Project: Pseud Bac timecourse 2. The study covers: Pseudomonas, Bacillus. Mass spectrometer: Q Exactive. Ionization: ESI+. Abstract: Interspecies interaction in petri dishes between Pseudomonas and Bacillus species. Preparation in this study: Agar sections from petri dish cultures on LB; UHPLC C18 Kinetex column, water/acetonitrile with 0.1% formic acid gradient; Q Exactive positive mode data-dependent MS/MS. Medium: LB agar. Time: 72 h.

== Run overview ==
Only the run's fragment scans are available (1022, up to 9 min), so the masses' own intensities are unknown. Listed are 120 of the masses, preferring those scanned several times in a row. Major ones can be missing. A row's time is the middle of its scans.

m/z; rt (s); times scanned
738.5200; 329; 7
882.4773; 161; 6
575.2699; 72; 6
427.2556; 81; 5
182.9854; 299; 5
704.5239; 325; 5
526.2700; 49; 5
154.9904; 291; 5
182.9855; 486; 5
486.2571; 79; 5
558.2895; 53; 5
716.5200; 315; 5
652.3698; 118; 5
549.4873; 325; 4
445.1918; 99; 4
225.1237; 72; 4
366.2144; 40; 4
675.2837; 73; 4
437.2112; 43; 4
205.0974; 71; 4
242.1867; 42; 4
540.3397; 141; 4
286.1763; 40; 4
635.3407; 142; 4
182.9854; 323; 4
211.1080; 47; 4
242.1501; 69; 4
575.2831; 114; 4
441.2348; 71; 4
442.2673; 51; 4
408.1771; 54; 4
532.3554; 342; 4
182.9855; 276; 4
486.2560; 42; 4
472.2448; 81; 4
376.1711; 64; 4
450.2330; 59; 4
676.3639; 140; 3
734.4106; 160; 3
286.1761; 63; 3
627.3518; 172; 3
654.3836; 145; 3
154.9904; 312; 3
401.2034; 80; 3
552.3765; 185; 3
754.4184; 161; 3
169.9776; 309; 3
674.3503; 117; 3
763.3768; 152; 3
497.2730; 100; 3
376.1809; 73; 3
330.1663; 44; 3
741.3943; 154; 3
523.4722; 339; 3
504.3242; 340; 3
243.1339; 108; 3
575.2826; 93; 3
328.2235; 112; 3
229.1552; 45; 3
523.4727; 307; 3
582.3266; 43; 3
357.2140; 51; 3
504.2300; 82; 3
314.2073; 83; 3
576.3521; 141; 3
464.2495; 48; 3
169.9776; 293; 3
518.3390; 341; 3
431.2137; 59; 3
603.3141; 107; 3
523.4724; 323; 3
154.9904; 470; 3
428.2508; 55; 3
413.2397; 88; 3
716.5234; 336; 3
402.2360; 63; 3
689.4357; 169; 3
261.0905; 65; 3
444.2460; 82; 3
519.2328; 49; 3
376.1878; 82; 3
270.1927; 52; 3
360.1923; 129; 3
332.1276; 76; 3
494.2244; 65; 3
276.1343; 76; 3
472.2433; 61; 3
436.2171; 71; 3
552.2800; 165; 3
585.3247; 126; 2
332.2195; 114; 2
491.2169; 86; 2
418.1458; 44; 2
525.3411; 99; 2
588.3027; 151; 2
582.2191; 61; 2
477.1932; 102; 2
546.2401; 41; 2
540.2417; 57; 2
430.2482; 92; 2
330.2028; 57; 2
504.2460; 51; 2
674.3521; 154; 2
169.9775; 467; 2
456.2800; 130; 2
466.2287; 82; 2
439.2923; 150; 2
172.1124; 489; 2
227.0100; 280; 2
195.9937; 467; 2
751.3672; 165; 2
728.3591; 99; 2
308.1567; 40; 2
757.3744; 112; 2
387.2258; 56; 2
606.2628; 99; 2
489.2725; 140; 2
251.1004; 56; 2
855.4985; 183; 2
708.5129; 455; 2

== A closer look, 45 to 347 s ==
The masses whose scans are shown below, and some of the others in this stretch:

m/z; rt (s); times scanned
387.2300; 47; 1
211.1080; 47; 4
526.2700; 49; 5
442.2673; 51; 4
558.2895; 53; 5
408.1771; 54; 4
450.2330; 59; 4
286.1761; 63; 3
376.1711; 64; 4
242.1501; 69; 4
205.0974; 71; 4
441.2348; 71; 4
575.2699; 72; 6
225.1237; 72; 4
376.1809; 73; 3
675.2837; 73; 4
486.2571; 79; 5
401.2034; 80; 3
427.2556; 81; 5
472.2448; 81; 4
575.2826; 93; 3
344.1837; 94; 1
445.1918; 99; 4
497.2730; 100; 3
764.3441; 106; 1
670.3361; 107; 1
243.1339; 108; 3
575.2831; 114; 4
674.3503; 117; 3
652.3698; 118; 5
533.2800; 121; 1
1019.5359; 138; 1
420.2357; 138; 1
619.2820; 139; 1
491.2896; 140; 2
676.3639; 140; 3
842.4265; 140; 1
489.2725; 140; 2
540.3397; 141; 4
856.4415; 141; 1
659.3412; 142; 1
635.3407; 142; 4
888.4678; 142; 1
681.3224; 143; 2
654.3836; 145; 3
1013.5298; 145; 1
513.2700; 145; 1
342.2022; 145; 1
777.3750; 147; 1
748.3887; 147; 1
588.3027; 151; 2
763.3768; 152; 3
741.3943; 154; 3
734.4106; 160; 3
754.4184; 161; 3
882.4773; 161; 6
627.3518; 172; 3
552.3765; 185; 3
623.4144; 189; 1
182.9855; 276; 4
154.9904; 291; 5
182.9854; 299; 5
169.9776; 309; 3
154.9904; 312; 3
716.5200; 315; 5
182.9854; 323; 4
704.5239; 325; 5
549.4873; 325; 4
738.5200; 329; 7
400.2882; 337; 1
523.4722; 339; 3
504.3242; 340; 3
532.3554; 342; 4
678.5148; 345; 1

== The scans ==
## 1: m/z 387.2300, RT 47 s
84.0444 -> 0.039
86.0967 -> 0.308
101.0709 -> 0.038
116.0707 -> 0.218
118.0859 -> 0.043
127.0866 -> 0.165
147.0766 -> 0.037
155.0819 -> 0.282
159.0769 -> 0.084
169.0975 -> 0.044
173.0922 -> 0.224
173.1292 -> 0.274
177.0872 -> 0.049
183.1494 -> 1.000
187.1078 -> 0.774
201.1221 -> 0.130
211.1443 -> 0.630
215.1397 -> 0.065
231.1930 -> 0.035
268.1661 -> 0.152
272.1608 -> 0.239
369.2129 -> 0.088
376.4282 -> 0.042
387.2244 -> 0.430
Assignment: By mass alone: 173.0922 C7H13N2O3+, 159.0769 C6H11N2O3+, 155.0819 C7H11N2O2+, 127.0866 C6H11N2O+, 116.0707 C5H10NO2+, 86.0967 C5H12N+. Commonly read as 86.0967 (leucine or isoleucine immonium), though other structures fit.

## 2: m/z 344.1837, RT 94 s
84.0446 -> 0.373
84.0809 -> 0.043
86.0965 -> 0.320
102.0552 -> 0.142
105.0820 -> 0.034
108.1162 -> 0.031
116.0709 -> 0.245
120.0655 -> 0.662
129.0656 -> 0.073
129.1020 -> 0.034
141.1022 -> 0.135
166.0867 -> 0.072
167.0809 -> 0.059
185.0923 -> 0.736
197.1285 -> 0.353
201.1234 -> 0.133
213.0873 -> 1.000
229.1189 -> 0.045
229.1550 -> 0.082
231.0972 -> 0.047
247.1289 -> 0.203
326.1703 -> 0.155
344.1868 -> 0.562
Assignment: By mass alone: 166.0867 C9H12NO2+, 141.1022 C7H13N2O+, 129.0656 C5H9N2O2+, 120.0655 C4H10NO3+, 116.0709 C5H10NO2+, 102.0552 C4H8NO2+, 86.0965 C5H12N+, 84.0446 C4H6NO+. Commonly read as 86.0965 (leucine or isoleucine immonium), 84.0446 (glutamate or glutamine fragment), though other structures fit.

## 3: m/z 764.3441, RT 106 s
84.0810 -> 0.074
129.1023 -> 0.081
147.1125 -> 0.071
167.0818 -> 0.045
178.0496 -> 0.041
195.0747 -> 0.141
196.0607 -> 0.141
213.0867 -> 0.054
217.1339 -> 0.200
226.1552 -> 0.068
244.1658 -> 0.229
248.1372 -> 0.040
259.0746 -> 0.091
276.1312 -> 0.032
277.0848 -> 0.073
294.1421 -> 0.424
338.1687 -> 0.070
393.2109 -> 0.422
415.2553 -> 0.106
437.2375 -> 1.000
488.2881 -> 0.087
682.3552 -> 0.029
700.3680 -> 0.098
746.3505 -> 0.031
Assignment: By mass alone: 147.1125 C6H15N2O2+, 129.1023 C6H13N2O+, 84.0810 C5H10N+.

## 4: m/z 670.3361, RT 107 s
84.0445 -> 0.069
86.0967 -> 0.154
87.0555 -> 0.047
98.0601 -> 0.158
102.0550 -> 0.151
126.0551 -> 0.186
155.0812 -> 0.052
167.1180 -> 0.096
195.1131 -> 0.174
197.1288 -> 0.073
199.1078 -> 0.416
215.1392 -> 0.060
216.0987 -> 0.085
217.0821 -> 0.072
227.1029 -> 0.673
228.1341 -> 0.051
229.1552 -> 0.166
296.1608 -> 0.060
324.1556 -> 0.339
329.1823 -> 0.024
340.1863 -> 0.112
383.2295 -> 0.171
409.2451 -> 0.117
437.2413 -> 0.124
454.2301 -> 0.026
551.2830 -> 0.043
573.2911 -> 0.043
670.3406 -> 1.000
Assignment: By mass alone: 167.1180 C9H15N2O+, 126.0551 C6H8NO2+, 102.0550 C4H8NO2+, 98.0601 C5H8NO+, 87.0555 C3H7N2O+, 86.0967 C5H12N+, 84.0445 C4H6NO+. Commonly read as 86.0967 (leucine or isoleucine immonium), though other structures fit.

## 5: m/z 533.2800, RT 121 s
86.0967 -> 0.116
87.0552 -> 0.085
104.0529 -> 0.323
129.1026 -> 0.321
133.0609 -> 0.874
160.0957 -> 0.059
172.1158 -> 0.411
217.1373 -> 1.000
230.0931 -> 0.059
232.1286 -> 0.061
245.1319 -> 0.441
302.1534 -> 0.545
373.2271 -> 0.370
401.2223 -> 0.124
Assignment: By mass alone: 129.1026 C6H13N2O+, 87.0552 C3H7N2O+, 86.0967 C5H12N+. Ranked ion formulas (unconfirmed): C27H41N4O5S+ 0.21.

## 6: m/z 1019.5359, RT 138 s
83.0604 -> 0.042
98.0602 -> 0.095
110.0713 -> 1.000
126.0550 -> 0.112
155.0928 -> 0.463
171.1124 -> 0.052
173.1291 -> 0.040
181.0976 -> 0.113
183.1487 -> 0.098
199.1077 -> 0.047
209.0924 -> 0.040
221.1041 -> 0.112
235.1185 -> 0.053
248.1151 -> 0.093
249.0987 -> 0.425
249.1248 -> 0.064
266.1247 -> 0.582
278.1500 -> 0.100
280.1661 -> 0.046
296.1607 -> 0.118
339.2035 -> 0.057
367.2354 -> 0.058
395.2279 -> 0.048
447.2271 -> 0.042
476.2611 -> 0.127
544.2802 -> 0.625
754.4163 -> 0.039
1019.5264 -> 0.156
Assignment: Ion formula probably C46H75N12O12S+. Estimated probability 0.62.
Assigned peaks: 1019.5264 = C46H75N12O12S+ (precursor); 248.1151 = C11H14N5O2+; 183.1487 = C10H19N2O+; 173.1291 = C8H17N2O2+; 171.1124 = C8H15N2O2+; 155.0928 = C6H11N4O+; 126.0550 = C6H8NO2+; 110.0713 = C5H8N3+; 98.0602 = C5H8NO+; 83.0604 = C4H7N2+

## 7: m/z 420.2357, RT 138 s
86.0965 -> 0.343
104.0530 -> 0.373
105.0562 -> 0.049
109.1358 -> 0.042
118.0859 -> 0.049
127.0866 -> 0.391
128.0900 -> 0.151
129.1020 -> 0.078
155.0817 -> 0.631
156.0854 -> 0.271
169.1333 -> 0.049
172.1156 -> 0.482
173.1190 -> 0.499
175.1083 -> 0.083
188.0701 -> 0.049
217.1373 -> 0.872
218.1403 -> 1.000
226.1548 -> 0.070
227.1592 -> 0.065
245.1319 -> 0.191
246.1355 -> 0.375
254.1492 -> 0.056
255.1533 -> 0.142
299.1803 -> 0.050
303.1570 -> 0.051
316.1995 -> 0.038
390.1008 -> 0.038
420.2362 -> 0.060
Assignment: Likely formula C18H34N4O5S ([M+H]+, ion C18H35N4O5S+). What was isolated is the M+1 isotope of that ion. Estimated probability 0.73.

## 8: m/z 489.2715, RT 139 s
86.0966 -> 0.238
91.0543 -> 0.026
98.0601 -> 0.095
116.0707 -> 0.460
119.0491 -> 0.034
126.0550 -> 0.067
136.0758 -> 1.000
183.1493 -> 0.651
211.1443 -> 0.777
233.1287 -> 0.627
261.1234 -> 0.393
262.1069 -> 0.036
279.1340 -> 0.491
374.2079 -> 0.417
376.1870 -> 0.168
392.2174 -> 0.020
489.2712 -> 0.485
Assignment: Tentatively CC(C)CC(N)C(=O)N1CCCC1C(=O)NC(Cc1ccc(O)cc1)C(=O)N1CCCC1C(=O)O or a related isomer (C25H36N4O6, [M+H]+). Estimated probability 0.52. Likely class: Polypeptides.
Assigned peaks: 489.2712 = C25H37N4O6+ (precursor); 376.1870 = C19H26N3O5+; 374.2079 = C20H28N3O4+; 279.1340 = C14H19N2O4+; 261.1234 = C14H17N2O3+; 233.1287 = C13H17N2O2+; 211.1443 = C11H19N2O2+; 183.1493 = C10H19N2O+; 136.0758 = C8H10NO+; 126.0550 = C6H8NO2+; 116.0707 = C5H10NO2+; 98.0601 = C5H8NO+; 86.0966 = C5H12N+
Candidates for C25H36N4O6 [M+H]+, with the chance of each: CC(C)CC(N)C(=O)N1CCCC1C(=O)NC(Cc1ccc(O)cc1)C(=O)N1CCCC1C(=O)O (0.34); CCC(C)C(N)C(=O)N1CCCC1C(=O)NC(Cc1ccc(O)cc1)C(=O)N1CCCC1C(=O)O (in silico) (0.06); other (0.60)

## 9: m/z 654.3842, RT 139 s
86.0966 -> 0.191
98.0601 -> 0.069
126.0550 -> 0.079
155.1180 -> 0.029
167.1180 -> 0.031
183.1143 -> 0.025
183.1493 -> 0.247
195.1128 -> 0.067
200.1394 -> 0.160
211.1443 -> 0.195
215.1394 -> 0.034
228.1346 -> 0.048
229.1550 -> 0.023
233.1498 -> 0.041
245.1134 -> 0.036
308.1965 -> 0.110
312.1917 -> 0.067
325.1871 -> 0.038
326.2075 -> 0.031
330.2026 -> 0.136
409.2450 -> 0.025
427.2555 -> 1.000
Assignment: Tentatively CCC(C)C(NC(=O)C(N)CC(N)=O)C(=O)N1CCCC1C(=O)N1CCCC1C(=O)NC(CC(C)C)C(=O)NC(C(=O)O)C(C)O or a related isomer (C30H51N7O9, [M+H]+). Estimated probability 0.51.
Assigned peaks: 427.2555 = C20H35N4O6+; 312.1917 = C15H26N3O4+; 308.1965 = C16H26N3O3+; 233.1498 = C10H21N2O4+; 228.1346 = C10H18N3O3+; 211.1443 = C11H19N2O2+; 200.1394 = C9H18N3O2+; 195.1128 = C10H15N2O2+; 183.1493 = C10H19N2O+; 126.0550 = C6H8NO2+; 98.0601 = C5H8NO+; 86.0966 = C5H12N+

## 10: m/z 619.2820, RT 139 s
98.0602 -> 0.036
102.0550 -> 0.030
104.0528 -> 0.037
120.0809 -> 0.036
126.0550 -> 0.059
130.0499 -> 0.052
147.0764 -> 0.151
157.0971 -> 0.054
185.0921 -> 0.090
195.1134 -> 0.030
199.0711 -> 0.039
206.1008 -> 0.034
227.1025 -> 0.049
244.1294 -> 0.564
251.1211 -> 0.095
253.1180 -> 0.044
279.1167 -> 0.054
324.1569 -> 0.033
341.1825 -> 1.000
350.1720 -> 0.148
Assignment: By mass alone: 157.0971 C7H13N2O2+, 147.0764 C5H11N2O3+, 130.0499 C5H8NO3+, 126.0550 C6H8NO2+.

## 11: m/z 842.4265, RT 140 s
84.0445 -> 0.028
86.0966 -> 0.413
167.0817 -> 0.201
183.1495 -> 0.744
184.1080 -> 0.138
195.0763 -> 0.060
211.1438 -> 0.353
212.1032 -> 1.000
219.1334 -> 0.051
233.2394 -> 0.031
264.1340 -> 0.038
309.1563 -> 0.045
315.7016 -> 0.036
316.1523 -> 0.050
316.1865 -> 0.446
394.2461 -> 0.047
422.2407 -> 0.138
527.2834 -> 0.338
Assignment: Ion formula probably C36H60N9O14+. Estimated probability 0.84.
Assigned peaks: 316.1865 = C14H26N3O5+; 316.1523 = C14H18N7O2+; 219.1334 = C9H19N2O4+; 212.1032 = C9H14N3O3+; 211.1438 = C11H19N2O2+; 195.0763 = C9H11N2O3+; 184.1080 = C8H14N3O2+; 183.1495 = C10H19N2O+; 167.0817 = C8H11N2O2+; 86.0966 = C5H12N+

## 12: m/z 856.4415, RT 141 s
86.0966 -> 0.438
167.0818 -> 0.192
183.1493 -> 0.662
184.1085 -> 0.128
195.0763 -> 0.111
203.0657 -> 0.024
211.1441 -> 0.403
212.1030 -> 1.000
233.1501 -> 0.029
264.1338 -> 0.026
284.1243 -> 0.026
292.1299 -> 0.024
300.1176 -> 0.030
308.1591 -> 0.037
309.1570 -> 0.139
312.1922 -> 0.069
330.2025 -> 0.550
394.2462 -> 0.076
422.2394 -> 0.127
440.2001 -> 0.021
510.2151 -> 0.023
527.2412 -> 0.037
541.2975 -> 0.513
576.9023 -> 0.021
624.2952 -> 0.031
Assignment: Ion formula probably C37H62N9O14+. Estimated probability 0.81.
Assigned peaks: 212.1030 = C9H14N3O3+; 211.1441 = C11H19N2O2+; 195.0763 = C9H11N2O3+; 184.1085 = C8H14N3O2+; 183.1493 = C10H19N2O+; 167.0818 = C8H11N2O2+; 86.0966 = C5H12N+

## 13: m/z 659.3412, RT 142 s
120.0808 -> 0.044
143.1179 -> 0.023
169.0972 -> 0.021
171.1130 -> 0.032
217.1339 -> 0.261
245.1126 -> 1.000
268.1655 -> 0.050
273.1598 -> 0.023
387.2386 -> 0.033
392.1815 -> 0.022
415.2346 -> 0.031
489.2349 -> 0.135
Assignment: [M+H]+ of C32H46N6O9; probably CC(NC(=O)C(N)C(C)C)C(=O)N1CCCC1C(=O)NC(Cc1ccccc1)C(=O)N1CCCC1C(=O)NC(CCC(=O)O)C(=O)O or a near isomer. Estimated probability 0.79.
Assigned peaks: 489.2349 = C24H33N4O7+; 268.1655 = C13H22N3O3+; 245.1126 = C10H17N2O5+; 217.1339 = C13H17N2O+; 120.0808 = C8H10N+

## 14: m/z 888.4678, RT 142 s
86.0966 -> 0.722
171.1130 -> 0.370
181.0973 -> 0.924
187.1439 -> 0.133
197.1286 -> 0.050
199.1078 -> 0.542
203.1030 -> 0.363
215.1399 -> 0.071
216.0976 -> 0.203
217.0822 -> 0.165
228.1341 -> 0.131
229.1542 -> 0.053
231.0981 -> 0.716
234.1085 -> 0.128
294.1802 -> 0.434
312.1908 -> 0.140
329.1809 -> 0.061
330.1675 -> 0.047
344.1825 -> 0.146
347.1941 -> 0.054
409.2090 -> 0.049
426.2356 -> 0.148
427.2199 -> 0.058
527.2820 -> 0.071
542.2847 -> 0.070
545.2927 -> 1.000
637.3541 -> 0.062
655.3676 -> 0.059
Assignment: Likely formula C38H65N9O15 ([M+H]+, ion C38H66N9O15+). Estimated probability 0.80.
Assigned peaks: 234.1085 = C8H16N3O5+; 229.1542 = C11H21N2O3+; 228.1341 = C10H18N3O3+; 217.0822 = C8H13N2O5+; 216.0976 = C8H14N3O4+; 215.1399 = C10H19N2O3+; 203.1030 = C8H15N2O4+; 199.1078 = C9H15N2O3+; 197.1286 = C10H17N2O2+; 187.1439 = C9H19N2O2+; 181.0973 = C9H13N2O2+; 171.1130 = C8H15N2O2+; 86.0966 = C5H12N+

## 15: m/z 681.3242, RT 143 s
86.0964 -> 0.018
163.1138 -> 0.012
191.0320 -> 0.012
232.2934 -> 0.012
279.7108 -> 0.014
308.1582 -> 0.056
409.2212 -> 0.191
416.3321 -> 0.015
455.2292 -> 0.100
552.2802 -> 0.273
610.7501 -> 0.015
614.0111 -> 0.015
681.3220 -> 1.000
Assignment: Comes out with scan 13, and together they fit one molecule, C32H46N6O9, as [M+H]+ there and [M+Na]+ here. Tentatively CC(NC(=O)C(N)C(C)C)C(=O)N1CCCC1C(=O)NC(Cc1ccccc1)C(=O)N1CCCC1C(=O)NC(CCC(=O)O)C(=O)O or a related isomer (C32H46N6O9, [M+Na]+). Estimated probability 0.51.
Assigned peaks: 681.3220 = C32H46N6NaO9+ (precursor); 552.2802 = C27H39N5NaO6+; 308.1582 = C13H23N3NaO4+; 86.0964 = C5H12N+
Candidates for C32H46N6O9 [M+Na]+, with the chance of each: CC(NC(=O)C(N)C(C)C)C(=O)N1CCCC1C(=O)NC(Cc1ccccc1)C(=O)N1CCCC1C(=O)NC(CCC(=O)O)C(=O)O (0.35); other (0.65)

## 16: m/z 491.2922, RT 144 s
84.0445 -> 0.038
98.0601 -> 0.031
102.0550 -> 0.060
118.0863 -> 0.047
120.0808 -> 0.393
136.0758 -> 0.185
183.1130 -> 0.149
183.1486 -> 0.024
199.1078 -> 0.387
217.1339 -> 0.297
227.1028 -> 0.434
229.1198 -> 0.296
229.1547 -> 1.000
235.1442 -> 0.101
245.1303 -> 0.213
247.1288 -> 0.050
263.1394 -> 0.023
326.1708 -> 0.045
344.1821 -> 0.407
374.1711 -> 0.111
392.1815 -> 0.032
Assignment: By mass alone: 136.0758 C8H10NO+, 120.0808 C8H10N+, 102.0550 C4H8NO2+. Commonly read as 136.0758 (tyrosine immonium), 120.0808 (phenylalanine immonium), though other structures fit.

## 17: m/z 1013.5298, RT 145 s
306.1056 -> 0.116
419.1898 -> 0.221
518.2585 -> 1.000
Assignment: Ion formula probably C46H74N10NaO14+. Estimated probability 0.53.

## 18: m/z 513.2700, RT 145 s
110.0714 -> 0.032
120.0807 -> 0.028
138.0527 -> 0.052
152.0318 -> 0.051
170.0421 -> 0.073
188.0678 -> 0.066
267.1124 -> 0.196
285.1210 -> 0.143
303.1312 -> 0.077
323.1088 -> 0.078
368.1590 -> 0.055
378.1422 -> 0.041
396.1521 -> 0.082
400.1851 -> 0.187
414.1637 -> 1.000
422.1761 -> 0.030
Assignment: Likely formula C25H38N4O6 ([M+Na]+, ion C25H38N4NaO6+). This scan alone may not settle the call. Estimated probability 0.73.
Assigned peaks: 414.1637 = C19H25N3NaO6+ loss of C6H13N; 400.1851 = C19H27N3NaO5+; 396.1521 = C19H23N3NaO5+; 368.1590 = C18H23N3NaO4+; 285.1210 = C14H18N2NaO3+; 267.1124 = C16H15N2O2+; 188.0678 = C9H11NNaO2+; 170.0421 = C5H9NNaO4+; 152.0318 = C5H7NNaO3+; 138.0527 = C5H9NNaO2+
Candidates for C25H38N4O6 [M+Na]+, with the chance of each: tyrosyl-l-valyl-l-prolyl-l-leucine, CC(C)CC(NC(=O)C1CCCN1C(=O)C(NC(=O)C(N)Cc1ccc(O)cc1)C(C)C)C(=O)O (0.15); other (0.85)

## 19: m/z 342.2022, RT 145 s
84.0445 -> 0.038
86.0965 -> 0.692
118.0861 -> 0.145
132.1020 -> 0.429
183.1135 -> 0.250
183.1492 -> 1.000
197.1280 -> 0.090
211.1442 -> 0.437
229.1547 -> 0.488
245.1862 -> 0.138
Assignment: Likely formula C16H27N3O5 ([M+H]+, ion C16H28N3O5+). Estimated probability 0.86.
Assigned peaks: 245.1862 = C12H25N2O3+ loss of C4H3NO2; 229.1547 = C11H21N2O3+; 211.1442 = C11H19N2O2+; 197.1280 = C10H17N2O2+; 183.1492 = C10H19N2O+; 183.1135 = C9H15N2O2+; 132.1020 = C6H14NO2+; 118.0861 = C5H12NO2+; 86.0965 = C5H12N+

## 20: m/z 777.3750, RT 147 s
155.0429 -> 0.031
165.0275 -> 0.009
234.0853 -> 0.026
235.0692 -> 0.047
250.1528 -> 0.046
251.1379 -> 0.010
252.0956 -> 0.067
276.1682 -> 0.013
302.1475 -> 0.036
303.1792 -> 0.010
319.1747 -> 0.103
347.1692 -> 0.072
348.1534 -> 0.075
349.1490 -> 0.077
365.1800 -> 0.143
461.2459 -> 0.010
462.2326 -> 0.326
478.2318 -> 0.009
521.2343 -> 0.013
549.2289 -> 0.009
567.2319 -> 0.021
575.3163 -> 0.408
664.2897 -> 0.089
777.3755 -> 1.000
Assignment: Likely formula C33H54N8O12 ([M+Na]+, ion C33H54N8NaO12+). Estimated probability 0.71.
Assigned peaks: 777.3755 = C33H54N8NaO12+ (precursor); 664.2897 = C27H43N7NaO11+; 302.1475 = C14H21N3NaO3+; 252.0956 = C9H15N3NaO4+; 250.1528 = C11H21N3NaO2+; 234.0853 = C9H13N3NaO3+

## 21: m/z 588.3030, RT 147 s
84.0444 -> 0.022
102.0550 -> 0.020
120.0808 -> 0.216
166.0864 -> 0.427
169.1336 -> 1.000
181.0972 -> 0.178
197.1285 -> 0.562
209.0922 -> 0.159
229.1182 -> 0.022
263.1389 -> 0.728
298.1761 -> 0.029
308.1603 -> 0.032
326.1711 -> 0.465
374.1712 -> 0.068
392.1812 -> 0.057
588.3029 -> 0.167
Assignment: [M+H]+ of C29H41N5O8; probably CC(C)C(NC(=O)C1CCCN1)C(=O)NC(CCC(=O)O)C(=O)N1CCCC1C(=O)NC(Cc1ccccc1)C(=O)O or a near isomer. Estimated probability 0.79. Likely class: Polypeptides.
Assigned peaks: 588.3029 = C29H42N5O8+ (precursor); 392.1812 = C19H26N3O6+; 374.1712 = C19H24N3O5+; 326.1711 = C15H24N3O5+; 263.1389 = C14H19N2O3+; 209.0922 = C10H13N2O3+; 197.1285 = C10H17N2O2+; 181.0972 = C9H13N2O2+; 169.1336 = C9H17N2O+; 166.0864 = C9H12NO2+; 120.0808 = C8H10N+

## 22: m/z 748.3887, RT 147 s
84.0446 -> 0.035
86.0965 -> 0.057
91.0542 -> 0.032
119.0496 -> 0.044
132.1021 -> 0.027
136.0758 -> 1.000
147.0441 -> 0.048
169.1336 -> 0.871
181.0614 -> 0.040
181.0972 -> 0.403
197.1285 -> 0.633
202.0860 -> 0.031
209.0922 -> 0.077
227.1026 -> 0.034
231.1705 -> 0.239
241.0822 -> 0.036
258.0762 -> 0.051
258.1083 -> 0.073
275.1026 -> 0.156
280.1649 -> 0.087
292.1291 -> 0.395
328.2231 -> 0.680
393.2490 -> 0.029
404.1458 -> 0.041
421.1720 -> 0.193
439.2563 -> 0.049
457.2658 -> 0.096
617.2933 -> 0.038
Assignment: Tentatively CC(C)CC(NC(=O)C(NC(=O)C1CCCN1C(=O)C(CCC(=O)O)NC(=O)C(CCC(N)=O)NC(=O)C(N)Cc1ccc(O)cc1)C(C)C)C(=O)O or a related isomer (C35H53N7O11, [M+H]+). Estimated probability 0.52.
Assigned peaks: 439.2563 = C21H35N4O6+; 328.2231 = C16H30N3O4+; 292.1291 = C14H18N3O4+; 280.1649 = C14H22N3O3+; 275.1026 = C14H15N2O4+; 258.1083 = C10H16N3O5+; 258.0762 = C14H12NO4+; 231.1705 = C11H23N2O3+; 209.0922 = C10H13N2O3+; 197.1285 = C10H17N2O2+; 181.0972 = C9H13N2O2+; 181.0614 = C8H9N2O3+; 169.1336 = C9H17N2O+; 147.0441 = C9H7O2+; 136.0758 = C8H10NO+; 119.0496 = C8H7O+; 86.0965 = C5H12N+
Candidates for C35H53N7O11 [M+H]+, with the chance of each: CC(C)CC(NC(=O)C(NC(=O)C1CCCN1C(=O)C(CCC(=O)O)NC(=O)C(CCC(N)=O)NC(=O)C(N)Cc1ccc(O)cc1)C(C)C)C(=O)O (0.37); other (0.63)

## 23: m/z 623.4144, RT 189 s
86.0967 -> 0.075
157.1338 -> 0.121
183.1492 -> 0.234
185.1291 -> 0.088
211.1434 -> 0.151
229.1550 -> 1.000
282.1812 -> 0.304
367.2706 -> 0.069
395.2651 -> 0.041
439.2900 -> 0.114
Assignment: Ion formula probably C31H55N6O7+. This scan alone may not settle the call. Estimated probability 0.72.
Assigned peaks: 439.2900 = C22H39N4O5+; 395.2651 = C20H35N4O4+; 282.1812 = C14H24N3O3+; 229.1550 = C11H21N2O3+; 211.1434 = C11H19N2O2+; 185.1291 = C9H17N2O2+; 183.1492 = C10H19N2O+; 157.1338 = C8H17N2O+; 86.0967 = C5H12N+

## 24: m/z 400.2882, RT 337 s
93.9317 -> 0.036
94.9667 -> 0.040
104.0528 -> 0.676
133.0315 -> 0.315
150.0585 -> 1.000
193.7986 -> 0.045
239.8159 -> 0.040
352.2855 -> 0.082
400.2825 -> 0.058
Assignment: Tentatively the lipid FA 17:1 amide of methionine (C22H41NO3S, [M+H]+). Estimated probability 0.53.
Assigned peaks: 352.2855 = C21H38NO3+ loss of CH4S; 150.0585 = C5H12NO2S+; 133.0315 = C5H9O2S+; 104.0528 = C4H10NS+

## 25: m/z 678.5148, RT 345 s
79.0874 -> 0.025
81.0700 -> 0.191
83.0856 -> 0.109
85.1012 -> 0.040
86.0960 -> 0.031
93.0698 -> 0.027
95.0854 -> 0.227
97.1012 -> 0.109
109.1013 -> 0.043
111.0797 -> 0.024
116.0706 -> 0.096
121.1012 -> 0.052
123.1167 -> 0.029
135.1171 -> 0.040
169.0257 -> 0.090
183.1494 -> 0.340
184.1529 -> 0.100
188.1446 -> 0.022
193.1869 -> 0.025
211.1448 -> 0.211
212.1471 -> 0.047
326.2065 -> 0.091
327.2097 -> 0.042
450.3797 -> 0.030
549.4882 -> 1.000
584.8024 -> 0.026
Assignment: By mass alone: 121.1012 C9H13+, 116.0706 C5H10NO2+, 97.1012 C7H13+, 95.0854 C7H11+, 83.0856 C6H11+, 81.0700 C6H9+.

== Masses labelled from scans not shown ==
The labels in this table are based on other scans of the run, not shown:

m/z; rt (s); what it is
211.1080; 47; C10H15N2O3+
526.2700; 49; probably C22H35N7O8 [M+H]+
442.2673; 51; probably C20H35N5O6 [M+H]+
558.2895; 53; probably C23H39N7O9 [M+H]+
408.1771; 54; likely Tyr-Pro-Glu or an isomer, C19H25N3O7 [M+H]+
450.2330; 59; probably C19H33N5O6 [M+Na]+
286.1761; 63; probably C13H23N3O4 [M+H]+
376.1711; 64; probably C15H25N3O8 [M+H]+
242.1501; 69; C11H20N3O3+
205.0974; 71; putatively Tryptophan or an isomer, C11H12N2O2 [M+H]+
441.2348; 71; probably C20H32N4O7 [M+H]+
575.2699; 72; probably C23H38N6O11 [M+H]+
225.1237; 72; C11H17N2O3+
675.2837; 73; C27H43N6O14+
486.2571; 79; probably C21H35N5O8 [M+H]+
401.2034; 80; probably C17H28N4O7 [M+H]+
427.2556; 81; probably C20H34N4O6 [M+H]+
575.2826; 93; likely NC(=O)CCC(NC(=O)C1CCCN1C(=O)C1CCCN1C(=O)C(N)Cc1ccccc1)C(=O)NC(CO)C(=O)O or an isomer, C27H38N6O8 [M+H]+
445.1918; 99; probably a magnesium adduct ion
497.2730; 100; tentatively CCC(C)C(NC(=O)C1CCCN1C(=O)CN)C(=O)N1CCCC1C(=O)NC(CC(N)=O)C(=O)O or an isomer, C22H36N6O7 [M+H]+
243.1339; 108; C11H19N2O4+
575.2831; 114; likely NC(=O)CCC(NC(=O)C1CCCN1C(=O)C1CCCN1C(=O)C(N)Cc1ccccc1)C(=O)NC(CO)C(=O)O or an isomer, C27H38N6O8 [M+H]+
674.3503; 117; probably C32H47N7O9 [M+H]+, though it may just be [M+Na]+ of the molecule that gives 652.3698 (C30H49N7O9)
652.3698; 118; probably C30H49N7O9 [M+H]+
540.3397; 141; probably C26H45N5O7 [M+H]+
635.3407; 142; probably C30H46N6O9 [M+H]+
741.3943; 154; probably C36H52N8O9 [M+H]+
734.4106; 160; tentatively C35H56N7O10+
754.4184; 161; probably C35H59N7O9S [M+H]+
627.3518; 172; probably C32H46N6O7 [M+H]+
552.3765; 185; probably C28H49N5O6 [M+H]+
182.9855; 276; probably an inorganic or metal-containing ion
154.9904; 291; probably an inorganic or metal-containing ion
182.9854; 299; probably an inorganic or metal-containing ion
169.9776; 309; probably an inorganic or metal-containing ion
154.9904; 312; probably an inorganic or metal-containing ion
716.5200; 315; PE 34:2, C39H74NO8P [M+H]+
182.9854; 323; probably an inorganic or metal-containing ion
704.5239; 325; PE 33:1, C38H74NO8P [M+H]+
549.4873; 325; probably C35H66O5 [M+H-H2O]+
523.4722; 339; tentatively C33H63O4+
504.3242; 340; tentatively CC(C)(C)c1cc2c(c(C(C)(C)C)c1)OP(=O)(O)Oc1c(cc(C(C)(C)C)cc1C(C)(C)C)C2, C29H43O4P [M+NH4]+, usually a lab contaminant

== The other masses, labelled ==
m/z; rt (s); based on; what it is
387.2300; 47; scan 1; unknown
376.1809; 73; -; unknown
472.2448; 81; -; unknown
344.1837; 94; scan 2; unknown
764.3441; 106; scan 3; unknown
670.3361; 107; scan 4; unknown
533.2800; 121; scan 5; unknown
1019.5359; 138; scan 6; tentatively C46H75N12O12S+
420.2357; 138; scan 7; perhaps an isotope peak of C18H35N4O5S+
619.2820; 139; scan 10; unknown
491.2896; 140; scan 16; unknown
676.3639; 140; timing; probably [M+Na]+ of the molecule that gives 654.3836 (C30H51N7O9)
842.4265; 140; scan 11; tentatively C36H60N9O14+
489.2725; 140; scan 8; tentatively CC(C)CC(N)C(=O)N1CCCC1C(=O)NC(Cc1ccc(O)cc1)C(=O)N1CCCC1C(=O)O or an isomer, C25H36N4O6 [M+H]+
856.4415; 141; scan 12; tentatively C37H62N9O14+
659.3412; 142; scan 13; likely CC(NC(=O)C(N)C(C)C)C(=O)N1CCCC1C(=O)NC(Cc1ccccc1)C(=O)N1CCCC1C(=O)NC(CCC(=O)O)C(=O)O or an isomer, C32H46N6O9 [M+H]+
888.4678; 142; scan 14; probably C38H65N9O15 [M+H]+
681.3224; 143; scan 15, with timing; probably [M+Na]+ of the molecule that gives 659.3412 (C32H46N6O9)
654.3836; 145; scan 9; tentatively CCC(C)C(NC(=O)C(N)CC(N)=O)C(=O)N1CCCC1C(=O)N1CCCC1C(=O)NC(CC(C)C)C(=O)NC(C(=O)O)C(C)O or an isomer, C30H51N7O9 [M+H]+
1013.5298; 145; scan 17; tentatively C46H74N10NaO14+
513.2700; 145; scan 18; probably C25H38N4O6 [M+Na]+
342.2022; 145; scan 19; probably C16H27N3O5 [M+H]+
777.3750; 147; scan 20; probably C33H54N8O12 [M+Na]+
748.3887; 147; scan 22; tentatively CC(C)CC(NC(=O)C(NC(=O)C1CCCN1C(=O)C(CCC(=O)O)NC(=O)C(CCC(N)=O)NC(=O)C(N)Cc1ccc(O)cc1)C(C)C)C(=O)O or an isomer, C35H53N7O11 [M+H]+
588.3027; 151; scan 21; likely CC(C)C(NC(=O)C1CCCN1)C(=O)NC(CCC(=O)O)C(=O)N1CCCC1C(=O)NC(Cc1ccccc1)C(=O)O or an isomer, C29H41N5O8 [M+H]+
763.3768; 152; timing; probably [M+Na]+ of the molecule that gives 741.3943 (C36H52N8O9)
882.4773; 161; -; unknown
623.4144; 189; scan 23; tentatively C31H55N6O7+
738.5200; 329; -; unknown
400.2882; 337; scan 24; tentatively FA 17:1 amide of methionine, C22H41NO3S [M+H]+
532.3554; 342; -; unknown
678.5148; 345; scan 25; unknown

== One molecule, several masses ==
- At 142 s, 2 masses probably come from one molecule, likely CC(NC(=O)C(N)C(C)C)C(=O)N1CCCC1C(=O)NC(Cc1ccccc1)C(=O)N1CCCC1C(=O)NC(CCC(=O)O)C(=O)O or an isomer (C32H46N6O9): 659.3412 [M+H]+ and 681.3224 [M+Na]+.
- At 145 s, 2 masses probably come from one molecule, tentatively CCC(C)C(NC(=O)C(N)CC(N)=O)C(=O)N1CCCC1C(=O)N1CCCC1C(=O)NC(CC(C)C)C(=O)NC(C(=O)O)C(C)O or an isomer (C30H51N7O9): 654.3836 [M+H]+ and 676.3639 [M+Na]+.
- At 154 s, 2 masses probably come from one molecule, C36H52N8O9: 741.3943 [M+H]+ and 763.3768 [M+Na]+.